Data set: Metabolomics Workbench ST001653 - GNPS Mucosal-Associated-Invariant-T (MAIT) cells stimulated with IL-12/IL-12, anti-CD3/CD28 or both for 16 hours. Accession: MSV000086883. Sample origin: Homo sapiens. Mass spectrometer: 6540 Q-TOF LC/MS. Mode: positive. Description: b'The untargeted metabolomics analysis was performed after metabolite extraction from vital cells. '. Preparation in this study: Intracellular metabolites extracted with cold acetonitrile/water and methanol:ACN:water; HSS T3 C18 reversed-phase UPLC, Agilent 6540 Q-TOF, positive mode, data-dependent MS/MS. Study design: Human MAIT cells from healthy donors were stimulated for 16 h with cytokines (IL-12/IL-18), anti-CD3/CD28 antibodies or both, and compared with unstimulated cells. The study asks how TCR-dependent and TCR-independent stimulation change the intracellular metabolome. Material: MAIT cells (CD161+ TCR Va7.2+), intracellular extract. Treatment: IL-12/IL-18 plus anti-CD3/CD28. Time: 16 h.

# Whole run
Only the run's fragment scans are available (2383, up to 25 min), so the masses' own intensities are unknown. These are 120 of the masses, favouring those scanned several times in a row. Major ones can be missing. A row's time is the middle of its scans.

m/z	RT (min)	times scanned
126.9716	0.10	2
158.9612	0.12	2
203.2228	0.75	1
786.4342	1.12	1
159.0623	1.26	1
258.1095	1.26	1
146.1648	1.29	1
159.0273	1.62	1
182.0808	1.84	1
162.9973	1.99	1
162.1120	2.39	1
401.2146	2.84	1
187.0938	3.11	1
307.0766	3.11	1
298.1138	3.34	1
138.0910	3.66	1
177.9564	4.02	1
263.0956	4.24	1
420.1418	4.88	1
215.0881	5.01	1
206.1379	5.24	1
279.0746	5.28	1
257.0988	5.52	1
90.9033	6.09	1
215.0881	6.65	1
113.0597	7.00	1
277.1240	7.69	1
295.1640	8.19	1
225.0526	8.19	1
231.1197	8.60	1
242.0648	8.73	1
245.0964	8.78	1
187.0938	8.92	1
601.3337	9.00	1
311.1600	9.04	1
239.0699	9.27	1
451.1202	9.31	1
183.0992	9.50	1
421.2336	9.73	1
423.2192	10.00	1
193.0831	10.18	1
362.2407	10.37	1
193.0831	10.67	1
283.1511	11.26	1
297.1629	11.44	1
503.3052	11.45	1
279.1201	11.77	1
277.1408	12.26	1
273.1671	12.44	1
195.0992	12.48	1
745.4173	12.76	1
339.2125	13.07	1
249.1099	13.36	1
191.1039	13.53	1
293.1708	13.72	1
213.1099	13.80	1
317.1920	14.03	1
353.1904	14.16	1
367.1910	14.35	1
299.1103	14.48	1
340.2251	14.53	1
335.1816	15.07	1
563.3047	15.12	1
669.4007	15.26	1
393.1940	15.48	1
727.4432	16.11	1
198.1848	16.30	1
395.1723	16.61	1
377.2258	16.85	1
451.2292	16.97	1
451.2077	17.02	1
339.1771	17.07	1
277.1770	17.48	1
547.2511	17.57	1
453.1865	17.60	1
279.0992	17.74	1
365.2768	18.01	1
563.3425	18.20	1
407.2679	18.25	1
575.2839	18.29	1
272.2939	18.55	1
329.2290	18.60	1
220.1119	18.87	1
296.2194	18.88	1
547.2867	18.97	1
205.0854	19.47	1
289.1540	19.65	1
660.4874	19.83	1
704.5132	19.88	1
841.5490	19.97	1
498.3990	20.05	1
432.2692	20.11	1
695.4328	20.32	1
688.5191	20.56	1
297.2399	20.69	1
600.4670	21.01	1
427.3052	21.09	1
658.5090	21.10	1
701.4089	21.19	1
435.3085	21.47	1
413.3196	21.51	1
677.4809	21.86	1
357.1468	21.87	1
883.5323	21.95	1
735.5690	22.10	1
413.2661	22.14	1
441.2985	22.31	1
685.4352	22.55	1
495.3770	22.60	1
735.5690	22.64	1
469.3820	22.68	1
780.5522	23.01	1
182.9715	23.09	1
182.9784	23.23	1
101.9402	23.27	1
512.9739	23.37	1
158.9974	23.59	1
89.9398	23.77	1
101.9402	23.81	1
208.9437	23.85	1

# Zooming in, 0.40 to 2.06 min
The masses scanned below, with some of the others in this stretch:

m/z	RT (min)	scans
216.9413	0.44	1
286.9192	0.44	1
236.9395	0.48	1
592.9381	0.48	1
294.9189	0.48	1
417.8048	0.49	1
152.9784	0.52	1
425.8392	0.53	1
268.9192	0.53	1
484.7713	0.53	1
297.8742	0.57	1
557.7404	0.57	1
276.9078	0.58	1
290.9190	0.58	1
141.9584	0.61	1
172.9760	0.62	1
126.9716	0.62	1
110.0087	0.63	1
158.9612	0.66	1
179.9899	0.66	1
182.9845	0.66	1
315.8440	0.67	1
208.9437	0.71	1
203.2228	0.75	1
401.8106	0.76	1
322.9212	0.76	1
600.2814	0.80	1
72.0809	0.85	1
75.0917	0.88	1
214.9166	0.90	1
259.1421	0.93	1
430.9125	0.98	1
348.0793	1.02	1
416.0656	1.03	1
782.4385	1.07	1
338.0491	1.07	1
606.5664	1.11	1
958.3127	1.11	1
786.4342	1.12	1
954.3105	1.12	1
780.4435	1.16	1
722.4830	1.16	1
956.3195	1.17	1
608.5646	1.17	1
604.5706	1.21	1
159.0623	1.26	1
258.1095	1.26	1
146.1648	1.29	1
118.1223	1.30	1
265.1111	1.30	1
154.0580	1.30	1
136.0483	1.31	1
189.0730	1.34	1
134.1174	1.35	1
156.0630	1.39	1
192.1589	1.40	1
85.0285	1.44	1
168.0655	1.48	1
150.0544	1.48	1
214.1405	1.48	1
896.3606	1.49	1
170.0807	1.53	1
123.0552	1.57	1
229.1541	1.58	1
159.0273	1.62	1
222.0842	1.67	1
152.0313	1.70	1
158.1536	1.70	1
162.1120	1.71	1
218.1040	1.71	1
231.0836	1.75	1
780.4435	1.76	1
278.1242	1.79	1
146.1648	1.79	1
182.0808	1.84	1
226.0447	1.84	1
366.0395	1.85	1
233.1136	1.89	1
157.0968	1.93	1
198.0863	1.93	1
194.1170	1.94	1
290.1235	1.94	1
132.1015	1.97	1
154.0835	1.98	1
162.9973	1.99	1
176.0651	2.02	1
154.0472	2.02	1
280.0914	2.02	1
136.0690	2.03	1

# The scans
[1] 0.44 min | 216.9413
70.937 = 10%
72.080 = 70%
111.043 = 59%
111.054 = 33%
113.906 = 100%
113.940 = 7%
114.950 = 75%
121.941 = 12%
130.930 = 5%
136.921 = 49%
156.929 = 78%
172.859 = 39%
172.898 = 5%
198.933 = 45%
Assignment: Likely inorganic or metal-containing ion.

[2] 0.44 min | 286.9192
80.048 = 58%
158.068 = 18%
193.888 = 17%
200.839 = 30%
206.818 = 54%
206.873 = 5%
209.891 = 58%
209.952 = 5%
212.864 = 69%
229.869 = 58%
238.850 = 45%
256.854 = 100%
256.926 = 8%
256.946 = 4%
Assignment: Likely inorganic or metal-containing ion.

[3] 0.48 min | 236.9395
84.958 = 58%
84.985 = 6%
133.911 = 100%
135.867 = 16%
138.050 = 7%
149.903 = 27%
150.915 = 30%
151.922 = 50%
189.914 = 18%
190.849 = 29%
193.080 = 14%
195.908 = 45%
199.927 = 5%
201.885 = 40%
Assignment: Likely inorganic or metal-containing ion.

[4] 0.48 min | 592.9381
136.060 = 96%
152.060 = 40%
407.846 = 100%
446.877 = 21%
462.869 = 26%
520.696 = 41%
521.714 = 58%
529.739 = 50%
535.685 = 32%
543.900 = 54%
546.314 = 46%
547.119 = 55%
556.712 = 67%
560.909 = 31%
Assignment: Likely inorganic or metal-containing ion.

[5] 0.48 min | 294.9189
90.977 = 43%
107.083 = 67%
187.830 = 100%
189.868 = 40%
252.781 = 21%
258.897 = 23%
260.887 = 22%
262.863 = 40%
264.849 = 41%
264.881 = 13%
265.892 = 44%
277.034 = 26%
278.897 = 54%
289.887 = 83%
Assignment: Likely inorganic or metal-containing ion.

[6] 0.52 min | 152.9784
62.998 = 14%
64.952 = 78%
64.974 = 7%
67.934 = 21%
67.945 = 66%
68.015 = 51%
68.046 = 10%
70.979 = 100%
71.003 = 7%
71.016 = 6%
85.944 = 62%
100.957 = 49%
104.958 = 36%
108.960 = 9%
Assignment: Likely inorganic or metal-containing ion.

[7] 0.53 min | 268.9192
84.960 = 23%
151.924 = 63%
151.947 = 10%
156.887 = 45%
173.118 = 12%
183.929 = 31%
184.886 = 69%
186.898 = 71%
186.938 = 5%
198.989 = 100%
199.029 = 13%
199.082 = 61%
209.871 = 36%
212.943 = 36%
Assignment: Likely inorganic or metal-containing ion.

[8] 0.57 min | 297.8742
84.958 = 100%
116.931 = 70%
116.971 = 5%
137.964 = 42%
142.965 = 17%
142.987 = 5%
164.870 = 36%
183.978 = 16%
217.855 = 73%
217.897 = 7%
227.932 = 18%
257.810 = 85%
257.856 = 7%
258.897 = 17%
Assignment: Likely inorganic or metal-containing ion.

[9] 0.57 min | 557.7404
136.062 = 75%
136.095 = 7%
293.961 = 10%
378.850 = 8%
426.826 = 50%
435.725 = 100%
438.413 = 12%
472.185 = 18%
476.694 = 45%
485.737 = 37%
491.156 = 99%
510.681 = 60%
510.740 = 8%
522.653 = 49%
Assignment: Likely inorganic or metal-containing ion.

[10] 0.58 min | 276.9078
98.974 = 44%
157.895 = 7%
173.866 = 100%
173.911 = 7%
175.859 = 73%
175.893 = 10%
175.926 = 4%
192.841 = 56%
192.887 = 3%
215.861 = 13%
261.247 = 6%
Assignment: Likely inorganic or metal-containing ion.

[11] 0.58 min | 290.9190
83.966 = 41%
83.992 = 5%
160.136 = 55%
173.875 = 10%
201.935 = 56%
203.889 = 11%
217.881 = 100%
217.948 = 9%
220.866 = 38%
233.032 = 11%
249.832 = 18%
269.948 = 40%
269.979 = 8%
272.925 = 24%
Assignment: Likely inorganic or metal-containing ion.

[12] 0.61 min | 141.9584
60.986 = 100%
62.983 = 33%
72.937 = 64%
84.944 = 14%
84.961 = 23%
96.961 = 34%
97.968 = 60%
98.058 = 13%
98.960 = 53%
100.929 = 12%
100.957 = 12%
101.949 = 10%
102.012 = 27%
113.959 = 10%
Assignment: Likely inorganic or metal-containing ion.

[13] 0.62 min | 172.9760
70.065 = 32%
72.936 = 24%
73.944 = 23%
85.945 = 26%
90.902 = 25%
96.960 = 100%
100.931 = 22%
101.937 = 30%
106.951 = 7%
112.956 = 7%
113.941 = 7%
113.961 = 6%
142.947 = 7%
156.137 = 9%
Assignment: Likely inorganic or metal-containing ion.

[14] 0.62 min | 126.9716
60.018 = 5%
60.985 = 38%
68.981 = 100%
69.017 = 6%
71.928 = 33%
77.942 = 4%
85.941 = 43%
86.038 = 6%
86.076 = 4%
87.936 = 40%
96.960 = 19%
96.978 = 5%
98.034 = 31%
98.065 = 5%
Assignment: Likely inorganic or metal-containing ion.

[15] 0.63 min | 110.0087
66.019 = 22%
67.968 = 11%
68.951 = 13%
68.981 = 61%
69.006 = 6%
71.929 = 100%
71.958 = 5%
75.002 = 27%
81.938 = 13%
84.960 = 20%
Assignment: Likely inorganic or metal-containing ion. This scan alone may not settle the call.

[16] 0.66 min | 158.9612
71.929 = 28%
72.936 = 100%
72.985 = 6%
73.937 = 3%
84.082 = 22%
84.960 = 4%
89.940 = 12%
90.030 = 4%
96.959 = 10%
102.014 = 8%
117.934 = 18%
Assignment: Likely inorganic or metal-containing ion.

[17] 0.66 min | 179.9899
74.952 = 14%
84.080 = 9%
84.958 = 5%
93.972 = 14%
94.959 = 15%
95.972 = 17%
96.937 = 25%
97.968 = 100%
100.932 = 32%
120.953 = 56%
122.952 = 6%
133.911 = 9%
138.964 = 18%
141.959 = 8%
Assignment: Likely inorganic or metal-containing ion.

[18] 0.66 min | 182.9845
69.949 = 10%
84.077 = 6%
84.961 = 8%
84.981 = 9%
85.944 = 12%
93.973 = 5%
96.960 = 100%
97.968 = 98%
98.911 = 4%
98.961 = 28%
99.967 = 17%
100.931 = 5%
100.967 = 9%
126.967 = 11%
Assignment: Likely inorganic or metal-containing ion.

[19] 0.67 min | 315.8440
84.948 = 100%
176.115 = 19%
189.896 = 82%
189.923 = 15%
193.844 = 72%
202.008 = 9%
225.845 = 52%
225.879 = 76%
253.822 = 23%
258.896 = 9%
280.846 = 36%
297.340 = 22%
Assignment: Likely inorganic or metal-containing ion.

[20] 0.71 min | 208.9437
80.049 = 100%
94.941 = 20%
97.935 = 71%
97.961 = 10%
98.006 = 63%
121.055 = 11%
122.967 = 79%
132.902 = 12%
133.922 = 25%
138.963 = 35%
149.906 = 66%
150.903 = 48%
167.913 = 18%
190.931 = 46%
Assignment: Likely inorganic or metal-containing ion.

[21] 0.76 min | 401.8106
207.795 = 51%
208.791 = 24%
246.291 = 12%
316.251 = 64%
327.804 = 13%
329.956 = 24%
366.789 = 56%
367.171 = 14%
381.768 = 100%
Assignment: Likely inorganic or metal-containing ion.

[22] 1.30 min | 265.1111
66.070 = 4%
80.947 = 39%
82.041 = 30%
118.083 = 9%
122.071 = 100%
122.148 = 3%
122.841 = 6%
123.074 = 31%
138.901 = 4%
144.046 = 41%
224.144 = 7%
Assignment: Ion formula C12H17N4OS+; adduct and structure open. Likely class: Diazines. This scan alone may not settle the call.
Peak assignments: 122.071: C6H8N3+

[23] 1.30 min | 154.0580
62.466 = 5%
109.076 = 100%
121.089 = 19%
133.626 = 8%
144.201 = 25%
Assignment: Best ion formula, uncertain: C4H9N3NaO2+. This ion alone may not settle the call. Much of the strong signal is not assigned to this ion.

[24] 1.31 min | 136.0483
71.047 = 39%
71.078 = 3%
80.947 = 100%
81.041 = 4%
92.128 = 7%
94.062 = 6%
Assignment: Best ion formula, uncertain: C4H7N3NaO+. This ion alone may not settle the call. Much of the strong signal is not assigned to this ion.

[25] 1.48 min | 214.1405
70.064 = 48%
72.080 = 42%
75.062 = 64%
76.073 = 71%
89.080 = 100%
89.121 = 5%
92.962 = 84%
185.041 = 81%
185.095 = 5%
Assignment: Best ion formula, uncertain: C9H21NNaO3+. This ion alone may not settle the call. Much of the strong signal is not assigned to this ion.

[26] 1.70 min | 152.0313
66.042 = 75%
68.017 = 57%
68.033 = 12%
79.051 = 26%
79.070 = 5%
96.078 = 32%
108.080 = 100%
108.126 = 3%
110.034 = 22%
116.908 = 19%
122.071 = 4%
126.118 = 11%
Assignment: By mass alone: 110.034 C4H4N3O+. No formula scored well. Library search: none.

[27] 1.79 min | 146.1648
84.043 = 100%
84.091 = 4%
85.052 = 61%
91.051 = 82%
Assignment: Best ion formula, uncertain: C7H20N3+. Much of the strong signal is not assigned to this ion.

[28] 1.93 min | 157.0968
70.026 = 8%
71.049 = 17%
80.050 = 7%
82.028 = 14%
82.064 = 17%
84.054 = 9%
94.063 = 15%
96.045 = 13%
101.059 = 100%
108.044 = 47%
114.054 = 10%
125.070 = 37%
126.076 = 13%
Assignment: Likely formula C7H12N2O2 ([M+H]+, ion C7H13N2O2+).
Peak assignments: 125.070: C6H9N2O+; 108.044: C6H6NO+; 101.059: C5H9O2+; 96.045: C5H6NO+; 82.064: C5H8N+; 82.028: C4H4NO+; 71.049: C4H7O+

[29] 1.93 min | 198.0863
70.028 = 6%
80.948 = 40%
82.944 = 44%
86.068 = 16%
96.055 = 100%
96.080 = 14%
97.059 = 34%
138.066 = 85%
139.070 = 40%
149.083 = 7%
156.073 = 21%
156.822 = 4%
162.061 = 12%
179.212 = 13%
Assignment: Ion formula C8H12N3O3+; adduct and structure open. This scan alone may not settle the call.

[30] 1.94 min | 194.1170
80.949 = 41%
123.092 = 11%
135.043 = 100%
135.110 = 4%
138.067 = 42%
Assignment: Ion formula C11H16NO2+; adduct and structure open.

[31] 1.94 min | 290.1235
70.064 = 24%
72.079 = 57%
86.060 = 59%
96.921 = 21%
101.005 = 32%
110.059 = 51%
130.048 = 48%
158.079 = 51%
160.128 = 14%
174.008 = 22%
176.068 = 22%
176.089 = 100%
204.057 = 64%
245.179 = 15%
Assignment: Mass differences fit C6H12O6 to 110.059. By mass alone: 86.060 C4H8NO+, 70.064 C4H8N+. Possible markers: 70.064 (proline immonium). No formula scored well. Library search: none.

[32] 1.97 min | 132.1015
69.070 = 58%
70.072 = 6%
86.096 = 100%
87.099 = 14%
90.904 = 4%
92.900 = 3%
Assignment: Tentatively Isoleucine, CCC(C)C(N)C(=O)O or a related isomer (C6H13NO2, [M+H]+). Likely class: Carboxylic acids and derivatives.
Peak assignments: 86.096: C5H12N+; 69.070: C5H9+

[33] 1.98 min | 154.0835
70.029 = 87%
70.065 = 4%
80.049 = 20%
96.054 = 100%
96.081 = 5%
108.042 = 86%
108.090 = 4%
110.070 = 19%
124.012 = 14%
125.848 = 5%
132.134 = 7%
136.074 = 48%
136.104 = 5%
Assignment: Elutes with scan 32, and together they fit one molecule, C6H13NO2, as [M+H]+ there and [M+Na]+ here. So this ion is probably C6H13NNaO2+.
Candidates for C6H13NO2 [M+Na]+, with the chance of each: 0.44 4-(2-Hydroxyethyl)morpholine, OCCN1CCOCC1; 0.04 N-Methylvaline, CNC(C(=O)O)C(C)C; 0.52 none of these
Peak assignments: 136.074: C6H11NNaO+; 108.042: C4H7NNaO+; 96.081: C6H10N+; 80.049: C5H6N+; 70.065: C4H8N+; 70.029: C3H4NO+

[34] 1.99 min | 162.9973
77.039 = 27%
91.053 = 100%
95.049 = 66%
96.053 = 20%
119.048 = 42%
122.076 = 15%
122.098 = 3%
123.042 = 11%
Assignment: No formula scored well. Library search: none.

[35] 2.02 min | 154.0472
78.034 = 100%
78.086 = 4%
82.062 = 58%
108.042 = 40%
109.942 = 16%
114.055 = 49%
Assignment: Best ion formula, uncertain: C5H9NNaO3+.
Candidates for C5H9NO3 [M+Na]+, with the chance of each: 0.10 glutaramic acid, NC(=O)CCCC(=O)O; 0.04 N-Acetyl-beta-alanine, CC(=O)NCCC(=O)O; 0.86 none of these
Peak assignments: 114.055: C5H8NO2+; 108.042: C4H7NNaO+; 82.062: C3H9NNa+; 78.034: C5H4N+

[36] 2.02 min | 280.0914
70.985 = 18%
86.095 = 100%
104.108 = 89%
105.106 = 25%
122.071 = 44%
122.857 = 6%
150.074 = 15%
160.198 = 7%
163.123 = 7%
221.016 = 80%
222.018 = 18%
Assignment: Ion formula C8H20NNaO6P+; adduct and structure open. This scan alone may not settle the call.

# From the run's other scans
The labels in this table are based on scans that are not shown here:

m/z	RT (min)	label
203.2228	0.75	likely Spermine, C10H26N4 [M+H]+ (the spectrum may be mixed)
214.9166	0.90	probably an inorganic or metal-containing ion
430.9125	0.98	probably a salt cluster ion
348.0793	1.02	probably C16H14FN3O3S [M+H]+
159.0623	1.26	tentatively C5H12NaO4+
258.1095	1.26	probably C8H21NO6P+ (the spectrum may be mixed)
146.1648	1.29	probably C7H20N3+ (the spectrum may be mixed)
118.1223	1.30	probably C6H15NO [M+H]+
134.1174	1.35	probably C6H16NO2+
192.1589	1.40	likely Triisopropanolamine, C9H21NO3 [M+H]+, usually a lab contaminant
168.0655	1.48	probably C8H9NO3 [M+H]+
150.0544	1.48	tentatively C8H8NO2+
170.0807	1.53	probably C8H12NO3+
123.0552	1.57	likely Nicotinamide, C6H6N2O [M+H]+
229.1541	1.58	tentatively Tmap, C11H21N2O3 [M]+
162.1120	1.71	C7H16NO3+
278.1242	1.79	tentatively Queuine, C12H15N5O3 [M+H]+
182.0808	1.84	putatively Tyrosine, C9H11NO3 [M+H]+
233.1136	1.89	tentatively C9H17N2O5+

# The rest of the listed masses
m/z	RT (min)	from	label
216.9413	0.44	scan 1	probably an inorganic or metal-containing ion
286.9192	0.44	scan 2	probably an inorganic or metal-containing ion
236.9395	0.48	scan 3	probably an inorganic or metal-containing ion
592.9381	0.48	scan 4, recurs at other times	probably an inorganic or metal-containing ion (perhaps background, or a peak's tail)
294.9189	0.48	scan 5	probably an inorganic or metal-containing ion
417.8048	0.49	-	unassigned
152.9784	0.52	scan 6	probably an inorganic or metal-containing ion
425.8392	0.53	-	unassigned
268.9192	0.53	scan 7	probably an inorganic or metal-containing ion
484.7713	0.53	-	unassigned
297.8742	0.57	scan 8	probably an inorganic or metal-containing ion
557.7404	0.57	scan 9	probably an inorganic or metal-containing ion
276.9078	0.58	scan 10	probably an inorganic or metal-containing ion
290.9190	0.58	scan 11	probably an inorganic or metal-containing ion
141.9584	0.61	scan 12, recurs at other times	probably an inorganic or metal-containing ion (perhaps background, or a peak's tail)
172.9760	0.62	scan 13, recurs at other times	probably an inorganic or metal-containing ion (perhaps background, or a peak's tail)
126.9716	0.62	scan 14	probably an inorganic or metal-containing ion
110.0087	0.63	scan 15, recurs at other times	probably an inorganic or metal-containing ion (perhaps background, or a peak's tail)
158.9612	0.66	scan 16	probably an inorganic or metal-containing ion
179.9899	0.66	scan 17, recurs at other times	probably an inorganic or metal-containing ion (perhaps background, or a peak's tail)
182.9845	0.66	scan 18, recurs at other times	probably an inorganic or metal-containing ion (perhaps background, or a peak's tail)
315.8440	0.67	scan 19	probably an inorganic or metal-containing ion
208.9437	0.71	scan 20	probably an inorganic or metal-containing ion
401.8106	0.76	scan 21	probably an inorganic or metal-containing ion
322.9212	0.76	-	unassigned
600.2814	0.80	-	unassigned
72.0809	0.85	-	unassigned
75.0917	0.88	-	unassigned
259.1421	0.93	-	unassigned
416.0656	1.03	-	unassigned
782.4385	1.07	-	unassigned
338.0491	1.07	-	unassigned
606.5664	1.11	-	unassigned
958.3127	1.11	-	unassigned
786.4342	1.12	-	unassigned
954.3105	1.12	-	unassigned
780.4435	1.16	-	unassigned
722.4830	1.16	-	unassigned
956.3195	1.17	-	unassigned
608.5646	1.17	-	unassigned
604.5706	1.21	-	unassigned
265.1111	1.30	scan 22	probably C12H17N4OS+
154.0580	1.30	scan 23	tentatively C4H9N3NaO2+ (the spectrum may be mixed)
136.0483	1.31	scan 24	tentatively C4H7N3NaO+ (the spectrum may be mixed)
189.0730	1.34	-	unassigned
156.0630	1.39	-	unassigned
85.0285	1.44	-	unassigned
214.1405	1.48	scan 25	tentatively C9H21NNaO3+ (the spectrum may be mixed)
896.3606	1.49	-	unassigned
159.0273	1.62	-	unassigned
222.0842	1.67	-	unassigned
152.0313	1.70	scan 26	unassigned
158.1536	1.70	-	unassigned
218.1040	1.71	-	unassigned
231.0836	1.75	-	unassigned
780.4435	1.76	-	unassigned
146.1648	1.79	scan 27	tentatively C7H20N3+ (the spectrum may be mixed)
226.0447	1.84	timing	probably [M+2Na-H]+ of the molecule that gives 182.0808 (putatively Tyrosine)
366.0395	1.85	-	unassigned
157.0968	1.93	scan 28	probably C7H12N2O2 [M+H]+
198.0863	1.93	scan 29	probably C8H12N3O3+
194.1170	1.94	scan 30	probably C11H16NO2+
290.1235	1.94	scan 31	unassigned
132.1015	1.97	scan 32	tentatively Isoleucine or an isomer, C6H13NO2 [M+H]+
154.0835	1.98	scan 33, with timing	probably [M+Na]+ of the molecule that gives 132.1015 (tentatively Isoleucine or an isomer)
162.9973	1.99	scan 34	unassigned
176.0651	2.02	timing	probably [M+2Na-H]+ of the molecule that gives 132.1015 (tentatively Isoleucine or an isomer)
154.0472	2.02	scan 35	tentatively C5H9NNaO3+
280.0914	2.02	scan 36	probably C8H20NNaO6P+
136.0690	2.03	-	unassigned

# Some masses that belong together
- At 1.84 min, 2 masses probably come from one molecule, putatively Tyrosine (C9H11NO3): 182.0808 [M+H]+ and 226.0447 [M+2Na-H]+.
- At 1.97 min, 3 masses probably come from one molecule, tentatively Isoleucine or an isomer (C6H13NO2): 132.1015 [M+H]+, 154.0835 [M+Na]+ and 176.0651 [M+2Na-H]+.